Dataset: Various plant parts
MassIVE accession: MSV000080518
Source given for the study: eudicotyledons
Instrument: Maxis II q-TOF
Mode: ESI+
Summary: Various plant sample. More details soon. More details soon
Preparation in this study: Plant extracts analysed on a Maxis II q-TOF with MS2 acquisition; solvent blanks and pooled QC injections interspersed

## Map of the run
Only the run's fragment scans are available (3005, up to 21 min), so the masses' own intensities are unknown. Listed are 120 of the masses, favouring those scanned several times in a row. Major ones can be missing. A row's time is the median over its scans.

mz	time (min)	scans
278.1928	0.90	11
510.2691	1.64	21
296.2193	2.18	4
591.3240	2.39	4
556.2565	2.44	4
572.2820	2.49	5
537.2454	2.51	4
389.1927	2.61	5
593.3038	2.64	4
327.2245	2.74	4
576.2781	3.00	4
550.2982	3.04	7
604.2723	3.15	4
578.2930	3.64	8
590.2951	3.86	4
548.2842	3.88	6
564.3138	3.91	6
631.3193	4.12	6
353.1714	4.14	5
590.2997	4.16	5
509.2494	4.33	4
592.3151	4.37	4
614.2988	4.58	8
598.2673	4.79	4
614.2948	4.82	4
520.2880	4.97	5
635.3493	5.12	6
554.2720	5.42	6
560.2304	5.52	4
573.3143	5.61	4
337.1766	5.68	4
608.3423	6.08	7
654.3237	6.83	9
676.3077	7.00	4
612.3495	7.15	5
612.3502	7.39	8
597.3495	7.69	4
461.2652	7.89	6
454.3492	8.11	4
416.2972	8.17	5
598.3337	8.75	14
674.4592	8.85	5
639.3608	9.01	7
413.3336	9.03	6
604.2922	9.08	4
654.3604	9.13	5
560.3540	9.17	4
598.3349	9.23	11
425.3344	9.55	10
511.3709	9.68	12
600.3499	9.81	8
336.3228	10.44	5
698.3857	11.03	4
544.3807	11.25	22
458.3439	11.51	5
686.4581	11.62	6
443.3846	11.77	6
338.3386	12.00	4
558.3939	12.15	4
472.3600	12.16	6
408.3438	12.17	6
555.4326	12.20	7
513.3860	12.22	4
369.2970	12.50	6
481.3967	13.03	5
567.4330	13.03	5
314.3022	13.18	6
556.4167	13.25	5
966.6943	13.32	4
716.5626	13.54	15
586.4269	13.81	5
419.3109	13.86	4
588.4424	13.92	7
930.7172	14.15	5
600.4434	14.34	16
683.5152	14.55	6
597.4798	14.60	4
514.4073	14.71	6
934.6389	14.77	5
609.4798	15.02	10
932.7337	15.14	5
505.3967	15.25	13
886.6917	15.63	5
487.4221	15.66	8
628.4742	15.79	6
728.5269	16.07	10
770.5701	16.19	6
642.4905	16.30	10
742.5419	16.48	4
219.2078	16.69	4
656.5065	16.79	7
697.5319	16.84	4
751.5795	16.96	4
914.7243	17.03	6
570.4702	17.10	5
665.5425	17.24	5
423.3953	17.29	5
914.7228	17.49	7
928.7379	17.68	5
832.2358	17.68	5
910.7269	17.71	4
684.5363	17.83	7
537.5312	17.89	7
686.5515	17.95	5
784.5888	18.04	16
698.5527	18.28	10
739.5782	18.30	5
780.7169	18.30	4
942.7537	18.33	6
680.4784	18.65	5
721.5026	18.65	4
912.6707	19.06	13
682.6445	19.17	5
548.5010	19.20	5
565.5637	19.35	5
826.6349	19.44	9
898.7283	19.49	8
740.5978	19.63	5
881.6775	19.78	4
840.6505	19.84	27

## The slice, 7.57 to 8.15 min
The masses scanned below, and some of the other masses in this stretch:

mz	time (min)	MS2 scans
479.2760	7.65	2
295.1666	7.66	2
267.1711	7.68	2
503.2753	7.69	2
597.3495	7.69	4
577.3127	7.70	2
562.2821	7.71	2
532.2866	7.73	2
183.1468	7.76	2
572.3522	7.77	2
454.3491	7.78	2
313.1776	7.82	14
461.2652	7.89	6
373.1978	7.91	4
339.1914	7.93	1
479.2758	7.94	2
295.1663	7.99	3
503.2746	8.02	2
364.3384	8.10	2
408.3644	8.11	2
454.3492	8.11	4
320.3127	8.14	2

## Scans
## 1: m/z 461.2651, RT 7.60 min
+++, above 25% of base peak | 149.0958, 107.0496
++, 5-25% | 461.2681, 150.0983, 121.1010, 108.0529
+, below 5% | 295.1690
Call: Candidate ion formulas, none certain: C25H37N2O6+, score 0.49.

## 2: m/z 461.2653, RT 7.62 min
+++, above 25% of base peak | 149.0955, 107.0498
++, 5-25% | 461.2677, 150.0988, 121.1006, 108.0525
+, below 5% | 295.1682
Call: Candidate ion formulas, none certain: C25H37N2O6+, score 0.71. The first would be C25H36N2O6 as [M+H]+. Assuming C25H37N2O6+: assigned product ions: 295.1682 C20H23O2+, 149.0955 C10H13O+, 121.1006 C9H13+, 107.0498 C7H7O+.

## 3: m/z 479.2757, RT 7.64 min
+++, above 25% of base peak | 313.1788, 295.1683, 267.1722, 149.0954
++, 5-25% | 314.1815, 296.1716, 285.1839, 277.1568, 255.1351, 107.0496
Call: Candidate ion formulas, none certain: C23H44O8P+, score 0.69. The first would be C23H43O8P as [M+H]+. Assuming C23H44O8P+: assigned ions: 295.1683 C13H28O5P+, 285.1839 C12H30O5P+, 277.1568 C13H26O4P+, 267.1722 C12H28O4P+, 149.0954 C10H13O+, 107.0496 C7H7O+.

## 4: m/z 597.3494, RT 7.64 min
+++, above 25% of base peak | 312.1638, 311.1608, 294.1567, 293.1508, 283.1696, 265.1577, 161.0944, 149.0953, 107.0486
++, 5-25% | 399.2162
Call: Tentative composition C35H49O8+. A better scan would help confirm this. Confidence 0.58.
Assigned peaks: 107.0486 C7H7O+; 149.0953 C10H13O+; 161.0944 C11H13O+; 265.1577 C19H21O+; 283.1696 C19H23O2+; 293.1508 C20H21O2+; 311.1608 C20H23O3+; 399.2162 C24H31O5+

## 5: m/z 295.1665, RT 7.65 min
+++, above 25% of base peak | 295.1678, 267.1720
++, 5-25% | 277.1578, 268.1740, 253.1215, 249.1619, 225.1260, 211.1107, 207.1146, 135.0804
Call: Tentative composition C20H23O2+. A better scan would help confirm this. Confidence 0.77.
Assigned peaks: 135.0804 C9H11O+; 207.1146 C16H15+ (C4H8O2 lost); 211.1107 C15H15O+ (C5H8O lost); 225.1260 C16H17O+ (C4H6O lost); 249.1619 C19H21+ (CH2O2 lost); 253.1215 C17H17O2+ (C3H6 lost); 267.1720 C19H23O+ (CO lost); 277.1578 C20H21O+ (H2O lost); 295.1678 C20H23O2+ (precursor)

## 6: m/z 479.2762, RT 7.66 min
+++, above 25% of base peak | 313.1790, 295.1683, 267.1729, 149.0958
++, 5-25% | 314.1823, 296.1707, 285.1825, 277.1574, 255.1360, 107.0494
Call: Tentative composition C30H39O5+. A better scan would help confirm this. Confidence 0.79.
Assigned peaks: 107.0494 C7H7O+; 149.0958 C10H13O+; 255.1360 C17H19O2+; 267.1729 C19H23O+; 277.1574 C20H21O+; 285.1825 C19H25O2+; 295.1683 C20H23O2+; 313.1790 C20H25O3+

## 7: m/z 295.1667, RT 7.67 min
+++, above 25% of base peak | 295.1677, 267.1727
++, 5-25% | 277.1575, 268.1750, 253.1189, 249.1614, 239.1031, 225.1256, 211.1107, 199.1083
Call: Tentative composition C20H23O2+. A better scan would help confirm this. Confidence 0.83.
Assigned peaks: 211.1107 C15H15O+ (C5H8O lost); 225.1256 C16H17O+ (C4H6O lost); 249.1614 C19H21+ (CH2O2 lost); 253.1189 C17H17O2+ (C3H6 lost); 267.1727 C19H23O+ (CO lost); 277.1575 C20H21O+ (H2O lost); 295.1677 C20H23O2+ (precursor)

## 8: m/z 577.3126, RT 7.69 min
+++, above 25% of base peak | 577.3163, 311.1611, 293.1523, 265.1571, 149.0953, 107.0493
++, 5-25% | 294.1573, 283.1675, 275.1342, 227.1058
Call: Tentatively CC=C(C)C(=O)OCC1(C)C2CC(C)C34C=C(C)C(OC(=O)C=CC=CC=CCCC)C3(O)C(O)C(CO)=CC(C4=O)C21 or a related isomer (C35H46O8, [M+H-H2O]+). Confidence 0.51.
Assigned peaks: 107.0493 C7H7O+; 149.0953 C10H13O+; 227.1058 C15H15O2+; 265.1571 C19H21O+; 283.1675 C19H23O2+; 293.1523 C20H21O2+; 311.1611 C20H23O3+; 577.3163 C35H45O7+ (precursor)

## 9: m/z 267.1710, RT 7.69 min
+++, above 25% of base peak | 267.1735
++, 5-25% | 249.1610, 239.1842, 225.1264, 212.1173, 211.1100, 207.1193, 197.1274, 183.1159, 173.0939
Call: Tentative composition C19H23O+. Confidence 0.70.
Assigned peaks: 173.0939 C12H13O+ (C7H10 lost); 183.1159 C14H15+ (C5H8O lost); 211.1100 C15H15O+ (C4H8 lost); 225.1264 C16H17O+ (C3H6 lost); 249.1610 C19H21+ (H2O lost); 267.1735 C19H23O+ (precursor)

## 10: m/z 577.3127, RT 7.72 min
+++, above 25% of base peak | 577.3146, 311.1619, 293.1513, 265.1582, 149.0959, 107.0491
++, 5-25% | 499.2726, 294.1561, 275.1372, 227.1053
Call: Tentatively CC=C(C)C(=O)OCC1(C)C2CC(C)C34C=C(C)C(OC(=O)C=CC=CC=CCCC)C3(O)C(O)C(CO)=CC(C4=O)C21 or a related isomer (C35H46O8, [M+H-H2O]+). Confidence 0.50. Likely class: Prenol lipids.
Assigned peaks: 107.0491 C7H7O+; 149.0959 C10H13O+; 227.1053 C15H15O2+; 265.1582 C19H21O+; 293.1513 C20H21O2+; 311.1619 C20H23O3+; 499.2726 C29H39O7+ (C6H6 lost); 577.3146 C35H45O7+ (precursor)

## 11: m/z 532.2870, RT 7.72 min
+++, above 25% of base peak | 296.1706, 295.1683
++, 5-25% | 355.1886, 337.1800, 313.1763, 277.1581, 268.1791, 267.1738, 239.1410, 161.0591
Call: Tentative composition C29H42NO8+. This ion alone may not settle the call. Confidence 0.60.
Assigned peaks: 161.0591 C10H9O2+; 239.1410 C17H19O+; 267.1738 C19H23O+; 277.1581 C20H21O+; 295.1683 C20H23O2+; 313.1763 C20H25O3+; 337.1800 C22H25O3+; 355.1886 C22H27O4+

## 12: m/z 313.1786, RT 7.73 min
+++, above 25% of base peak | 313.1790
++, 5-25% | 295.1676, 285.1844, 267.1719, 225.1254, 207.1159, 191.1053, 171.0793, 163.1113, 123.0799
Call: Tentative composition C20H25O3+. A better scan would help confirm this. Confidence 0.71.
Assigned peaks: 123.0799 C8H11O+; 163.1113 C11H15O+; 171.0793 C12H11O+; 191.1053 C12H15O2+; 207.1159 C16H15+; 225.1254 C16H17O+ (C4H8O2 lost); 267.1719 C19H23O+ (CH2O2 lost); 285.1844 C19H25O2+ (CO lost); 295.1676 C20H23O2+ (H2O lost); 313.1790 C20H25O3+ (precursor)

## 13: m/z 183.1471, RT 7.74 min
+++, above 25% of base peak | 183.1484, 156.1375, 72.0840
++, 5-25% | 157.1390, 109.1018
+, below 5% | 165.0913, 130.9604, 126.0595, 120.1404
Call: C10H19N2O+; most likely C10H18N2O as [M+H]+. No structure assigned. Confidence 0.97.
Assigned peaks: 109.1018 C8H13+ (C2H6N2O lost); 156.1375 C9H18NO+ (HCN lost); 183.1484 C10H19N2O+ (precursor)
Possible structures (probability): N-(1-cyano-2-methylpropyl)-3-methylbutanamide, CC(C)CC(=O)NC(C#N)C(C)C as [M+H]+: 0.08; Valrocemide, CCCC(CCC)C(=O)NCC(N)=O as [M+H-H2O]+: 0.04; N-(1-cyano-2-methylpropyl)-2,2-dimethylpropanamide, CC(C)C(C#N)NC(=O)C(C)(C)C as [M+H]+: 0.04; not listed: 0.84

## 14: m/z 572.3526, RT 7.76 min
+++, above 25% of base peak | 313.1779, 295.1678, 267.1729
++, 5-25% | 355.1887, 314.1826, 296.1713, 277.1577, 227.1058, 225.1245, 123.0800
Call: C33H50NO7+; most likely C33H46O7 as [M+NH4]+. No structure assigned. Confidence 0.99. Likely class: Prenol lipids.
Assigned peaks: 123.0800 C8H11O+; 225.1245 C16H17O+; 227.1058 C15H15O2+; 267.1729 C19H23O+; 277.1577 C20H21O+; 295.1678 C20H23O2+; 313.1779 C20H25O3+; 355.1887 C22H27O4+

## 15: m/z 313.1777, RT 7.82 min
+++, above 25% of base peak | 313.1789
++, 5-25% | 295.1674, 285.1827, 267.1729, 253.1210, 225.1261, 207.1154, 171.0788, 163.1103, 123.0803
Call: Ion formula C20H25O3+; adduct and structure open. A better scan would help confirm this. Confidence 0.95.
Assigned peaks: 123.0803 C8H11O+; 163.1103 C11H15O+; 171.0788 C12H11O+; 207.1154 C16H15+; 225.1261 C16H17O+ (C4H8O2 lost); 253.1210 C17H17O2+ (C3H8O lost); 267.1729 C19H23O+ (CH2O2 lost); 285.1827 C19H25O2+ (CO lost); 295.1674 C20H23O2+ (H2O lost); 313.1789 C20H25O3+ (precursor)

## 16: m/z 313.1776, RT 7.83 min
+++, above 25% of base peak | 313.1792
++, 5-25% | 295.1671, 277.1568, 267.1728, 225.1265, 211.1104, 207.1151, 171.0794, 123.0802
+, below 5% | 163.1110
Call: Tentative composition C20H25O3+. Confidence 0.76.
Assigned peaks: 123.0802 C8H11O+; 163.1110 C11H15O+; 171.0794 C12H11O+; 207.1151 C16H15+; 211.1104 C15H15O+; 225.1265 C16H17O+ (C4H8O2 lost); 267.1728 C19H23O+ (CH2O2 lost); 277.1568 C20H21O+ (2 H2O lost); 295.1671 C20H23O2+ (H2O lost); 313.1792 C20H25O3+ (precursor)

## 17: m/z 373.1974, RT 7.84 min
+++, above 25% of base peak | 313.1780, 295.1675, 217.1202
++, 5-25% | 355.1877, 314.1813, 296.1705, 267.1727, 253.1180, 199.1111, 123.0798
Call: Tentative composition C22H29O5+. Confidence 0.55.
Assigned peaks: 123.0798 C8H11O+; 199.1111 C14H15O+; 217.1202 C14H17O2+; 267.1727 C19H23O+; 295.1675 C20H23O2+ (C2H6O3 lost); 313.1780 C20H25O3+ (C2H4O2 lost); 355.1877 C22H27O4+ (H2O lost)

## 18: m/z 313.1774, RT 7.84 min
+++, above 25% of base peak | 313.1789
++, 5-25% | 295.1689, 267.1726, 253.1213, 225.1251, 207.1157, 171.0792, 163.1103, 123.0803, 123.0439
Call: Tentative composition C20H25O3+. Confidence 0.76.
Assigned peaks: 123.0439 C7H7O2+; 123.0803 C8H11O+; 163.1103 C11H15O+; 171.0792 C12H11O+; 207.1157 C16H15+; 225.1251 C16H17O+ (C4H8O2 lost); 253.1213 C17H17O2+ (C3H8O lost); 267.1726 C19H23O+ (CH2O2 lost); 295.1689 C20H23O2+ (H2O lost); 313.1789 C20H25O3+ (precursor)

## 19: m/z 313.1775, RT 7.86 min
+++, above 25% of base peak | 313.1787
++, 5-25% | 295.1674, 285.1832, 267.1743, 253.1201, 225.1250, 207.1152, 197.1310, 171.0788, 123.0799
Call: Ion formula C20H25O3+; adduct and structure open. A better scan would help confirm this. Confidence 0.91.
Assigned peaks: 123.0799 C8H11O+; 171.0788 C12H11O+; 197.1310 C15H17+; 207.1152 C16H15+; 225.1250 C16H17O+ (C4H8O2 lost); 253.1201 C17H17O2+ (C3H8O lost); 267.1743 C19H23O+ (CH2O2 lost); 285.1832 C19H25O2+ (CO lost); 295.1674 C20H23O2+ (H2O lost); 313.1787 C20H25O3+ (precursor)

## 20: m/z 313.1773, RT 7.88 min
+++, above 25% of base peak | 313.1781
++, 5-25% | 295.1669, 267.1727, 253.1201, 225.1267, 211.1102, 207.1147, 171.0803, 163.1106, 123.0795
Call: Tentative composition C20H25O3+. Confidence 0.76.
Assigned peaks: 123.0795 C8H11O+; 163.1106 C11H15O+; 171.0803 C12H11O+; 207.1147 C16H15+; 211.1102 C15H15O+; 225.1267 C16H17O+ (C4H8O2 lost); 253.1201 C17H17O2+ (C3H8O lost); 267.1727 C19H23O+ (CH2O2 lost); 295.1669 C20H23O2+ (H2O lost); 313.1781 C20H25O3+ (precursor)

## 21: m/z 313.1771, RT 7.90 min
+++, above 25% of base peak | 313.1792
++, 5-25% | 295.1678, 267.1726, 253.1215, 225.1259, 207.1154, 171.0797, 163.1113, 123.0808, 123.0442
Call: Tentative composition C20H25O3+. A better scan would help confirm this. Confidence 0.90.
Assigned peaks: 123.0442 C7H7O2+; 123.0808 C8H11O+; 163.1113 C11H15O+; 171.0797 C12H11O+; 207.1154 C16H15+; 225.1259 C16H17O+ (C4H8O2 lost); 253.1215 C17H17O2+ (C3H8O lost); 267.1726 C19H23O+ (CH2O2 lost); 295.1678 C20H23O2+ (H2O lost); 313.1792 C20H25O3+ (precursor)
Possible structures for C20H24O3 [M+H]+ (probability): trenbolone acetate, CC(=O)OC1CCC2C3CCC4=CC(=O)CCC4=C3C=CC12C: 0.26; not listed: 0.74

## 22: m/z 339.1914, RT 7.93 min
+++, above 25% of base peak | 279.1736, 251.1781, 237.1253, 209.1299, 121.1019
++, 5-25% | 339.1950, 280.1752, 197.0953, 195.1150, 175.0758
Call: Tentative composition C22H27O3+. Possibly formed in the source. Confidence 0.64.
Assigned peaks: 121.1019 C9H13+; 175.0758 C11H11O2+; 195.1150 C15H15+; 197.0953 C14H13O+; 209.1299 C16H17+; 237.1253 C17H17O+; 251.1781 C19H23+ (C3H4O3 lost); 279.1736 C20H23O+ (C2H4O2 lost); 339.1950 C22H27O3+ (precursor)

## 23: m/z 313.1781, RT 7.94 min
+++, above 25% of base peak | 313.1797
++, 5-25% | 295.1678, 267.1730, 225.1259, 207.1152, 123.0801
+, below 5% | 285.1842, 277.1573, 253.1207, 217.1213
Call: Tentative composition C20H25O3+. Confidence 0.76.
Assigned peaks: 123.0801 C8H11O+; 207.1152 C16H15+; 217.1213 C14H17O2+ (C6H8O lost); 225.1259 C16H17O+ (C4H8O2 lost); 253.1207 C17H17O2+ (C3H8O lost); 267.1730 C19H23O+ (CH2O2 lost); 277.1573 C20H21O+ (2 H2O lost); 285.1842 C19H25O2+ (CO lost); 295.1678 C20H23O2+ (H2O lost); 313.1797 C20H25O3+ (precursor)

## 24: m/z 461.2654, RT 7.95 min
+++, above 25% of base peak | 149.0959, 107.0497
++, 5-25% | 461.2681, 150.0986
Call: Candidate ion formulas, none certain: C25H37N2O6+, score 0.14.

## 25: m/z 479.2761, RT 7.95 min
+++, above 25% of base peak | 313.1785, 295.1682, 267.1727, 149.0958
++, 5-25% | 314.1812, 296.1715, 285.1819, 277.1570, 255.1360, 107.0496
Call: Tentative composition C30H39O5+. A better scan would help confirm this. Confidence 0.66.
Assigned peaks: 107.0496 C7H7O+; 149.0958 C10H13O+; 255.1360 C17H19O2+; 267.1727 C19H23O+; 277.1570 C20H21O+; 285.1819 C19H25O2+; 295.1682 C20H23O2+; 313.1785 C20H25O3+

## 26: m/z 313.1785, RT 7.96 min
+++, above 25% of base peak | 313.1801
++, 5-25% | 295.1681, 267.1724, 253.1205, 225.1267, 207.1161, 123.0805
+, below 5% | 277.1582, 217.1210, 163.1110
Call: Tentative composition C20H25O3+. A better scan would help confirm this. Confidence 0.82.
Assigned peaks: 123.0805 C8H11O+; 163.1110 C11H15O+; 207.1161 C16H15+; 217.1210 C14H17O2+ (C6H8O lost); 225.1267 C16H17O+ (C4H8O2 lost); 253.1205 C17H17O2+ (C3H8O lost); 267.1724 C19H23O+ (CH2O2 lost); 277.1582 C20H21O+ (2 H2O lost); 295.1681 C20H23O2+ (H2O lost); 313.1801 C20H25O3+ (precursor)

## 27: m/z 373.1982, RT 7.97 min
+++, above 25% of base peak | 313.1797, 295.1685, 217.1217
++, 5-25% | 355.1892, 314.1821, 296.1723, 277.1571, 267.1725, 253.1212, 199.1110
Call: Tentative composition C22H29O5+. Confidence 0.55.
Assigned peaks: 199.1110 C14H15O+; 217.1217 C14H17O2+; 253.1212 C17H17O2+; 267.1725 C19H23O+; 277.1571 C20H21O+; 295.1685 C20H23O2+ (C2H6O3 lost); 313.1797 C20H25O3+ (C2H4O2 lost); 355.1892 C22H27O4+ (H2O lost)

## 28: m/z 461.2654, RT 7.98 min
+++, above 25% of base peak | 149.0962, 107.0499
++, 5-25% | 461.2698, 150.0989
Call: Candidate ion formulas, none certain: C25H37N2O6+, score 0.10.

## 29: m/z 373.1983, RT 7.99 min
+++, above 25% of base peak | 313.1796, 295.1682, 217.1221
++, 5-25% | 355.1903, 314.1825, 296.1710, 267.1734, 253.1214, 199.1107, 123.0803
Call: Tentative composition C22H29O5+. Confidence 0.55.
Assigned peaks: 123.0803 C8H11O+; 199.1107 C14H15O+; 217.1221 C14H17O2+; 253.1214 C17H17O2+; 267.1734 C19H23O+; 295.1682 C20H23O2+ (C2H6O3 lost); 313.1796 C20H25O3+ (C2H4O2 lost); 355.1903 C22H27O4+ (H2O lost)

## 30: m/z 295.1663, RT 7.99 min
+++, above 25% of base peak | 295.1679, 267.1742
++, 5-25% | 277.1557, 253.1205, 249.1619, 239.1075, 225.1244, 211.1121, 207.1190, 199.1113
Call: Tentative composition C20H23O2+. Confidence 0.73.
Assigned peaks: 199.1113 C14H15O+ (C6H8O lost); 211.1121 C15H15O+ (C5H8O lost); 225.1244 C16H17O+ (C4H6O lost); 239.1075 C16H15O2+ (C4H8 lost); 249.1619 C19H21+ (CH2O2 lost); 253.1205 C17H17O2+ (C3H6 lost); 267.1742 C19H23O+ (CO lost); 277.1557 C20H21O+ (H2O lost); 295.1679 C20H23O2+ (precursor)

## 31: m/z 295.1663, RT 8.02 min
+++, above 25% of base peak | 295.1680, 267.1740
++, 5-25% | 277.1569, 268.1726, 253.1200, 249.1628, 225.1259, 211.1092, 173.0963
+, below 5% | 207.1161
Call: Tentative composition C20H23O2+. Confidence 0.73.
Assigned peaks: 173.0963 C12H13O+; 207.1161 C16H15+ (C4H8O2 lost); 211.1092 C15H15O+ (C5H8O lost); 225.1259 C16H17O+ (C4H6O lost); 249.1628 C19H21+ (CH2O2 lost); 253.1200 C17H17O2+ (C3H6 lost); 267.1740 C19H23O+ (CO lost); 277.1569 C20H21O+ (H2O lost); 295.1680 C20H23O2+ (precursor)

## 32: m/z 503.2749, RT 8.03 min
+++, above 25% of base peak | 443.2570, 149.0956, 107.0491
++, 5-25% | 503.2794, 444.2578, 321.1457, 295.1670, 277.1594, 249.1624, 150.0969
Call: Tentative composition C30H40NaO5+. A better scan would help confirm this. Confidence 0.71.
Assigned peaks: 107.0491 C7H7O+; 149.0956 C10H13O+; 277.1594 C20H21O+; 503.2794 C30H40NaO5+ (precursor)

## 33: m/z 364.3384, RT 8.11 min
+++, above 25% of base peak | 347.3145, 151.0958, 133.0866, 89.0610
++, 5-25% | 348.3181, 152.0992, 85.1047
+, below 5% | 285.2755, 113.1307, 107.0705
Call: C20H46NO4+; most likely C20H42O4 as [M+NH4]+. No structure assigned. Confidence 0.97. Likely class: Organooxygen compounds.
Assigned peaks: 107.0705 C4H11O3+; 151.0958 C6H15O4+; 285.2755 C18H37O2+; 347.3145 C20H43O4+ (NH3 lost)
Possible structures for C20H42O4 [M+NH4]+ (probability): 2-[2-(2-tetradecoxyethoxy)ethoxy]ethanol, CCCCCCCCCCCCCCOCCOCCOCCO: 0.47; not listed: 0.53

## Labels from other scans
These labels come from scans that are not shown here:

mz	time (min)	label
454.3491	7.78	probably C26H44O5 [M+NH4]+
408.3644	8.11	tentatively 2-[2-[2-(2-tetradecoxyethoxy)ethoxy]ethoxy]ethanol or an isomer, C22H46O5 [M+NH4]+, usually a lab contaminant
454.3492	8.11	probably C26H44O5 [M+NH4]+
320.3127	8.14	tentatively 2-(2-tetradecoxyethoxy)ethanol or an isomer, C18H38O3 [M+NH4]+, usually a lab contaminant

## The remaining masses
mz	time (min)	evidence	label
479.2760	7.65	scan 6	tentatively C30H39O5+
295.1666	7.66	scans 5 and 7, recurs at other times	tentatively C20H23O2+ (perhaps background, or a peak's tail)
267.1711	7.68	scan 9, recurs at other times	tentatively C19H23O+ (perhaps background, or a peak's tail)
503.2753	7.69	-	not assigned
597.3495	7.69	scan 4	tentatively C35H49O8+
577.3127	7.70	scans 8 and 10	tentatively CC=C(C)C(=O)OCC1(C)C2CC(C)C34C=C(C)C(OC(=O)C=CC=CC=CCCC)C3(O)C(O)C(CO)=CC(C4=O)C21 or an isomer, C35H46O8 [M+H-H2O]+
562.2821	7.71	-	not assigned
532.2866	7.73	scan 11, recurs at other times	tentatively C29H42NO8+ (perhaps background, or a peak's tail)
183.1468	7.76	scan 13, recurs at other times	probably C10H18N2O [M+H]+ (perhaps background, or a peak's tail)
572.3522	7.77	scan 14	probably C33H46O7 [M+NH4]+
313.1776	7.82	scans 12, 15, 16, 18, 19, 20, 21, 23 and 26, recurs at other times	tentatively C20H25O3+ (perhaps background, or a peak's tail)
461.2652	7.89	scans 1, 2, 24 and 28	not assigned
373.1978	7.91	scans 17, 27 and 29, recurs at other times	tentatively C22H29O5+ (perhaps background, or a peak's tail)
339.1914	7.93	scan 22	tentatively C22H27O3+
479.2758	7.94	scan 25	tentatively C30H39O5+
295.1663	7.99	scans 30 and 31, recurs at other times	tentatively C20H23O2+ (perhaps background, or a peak's tail)
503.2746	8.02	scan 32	tentatively C30H40NaO5+
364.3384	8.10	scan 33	probably C20H42O4 [M+NH4]+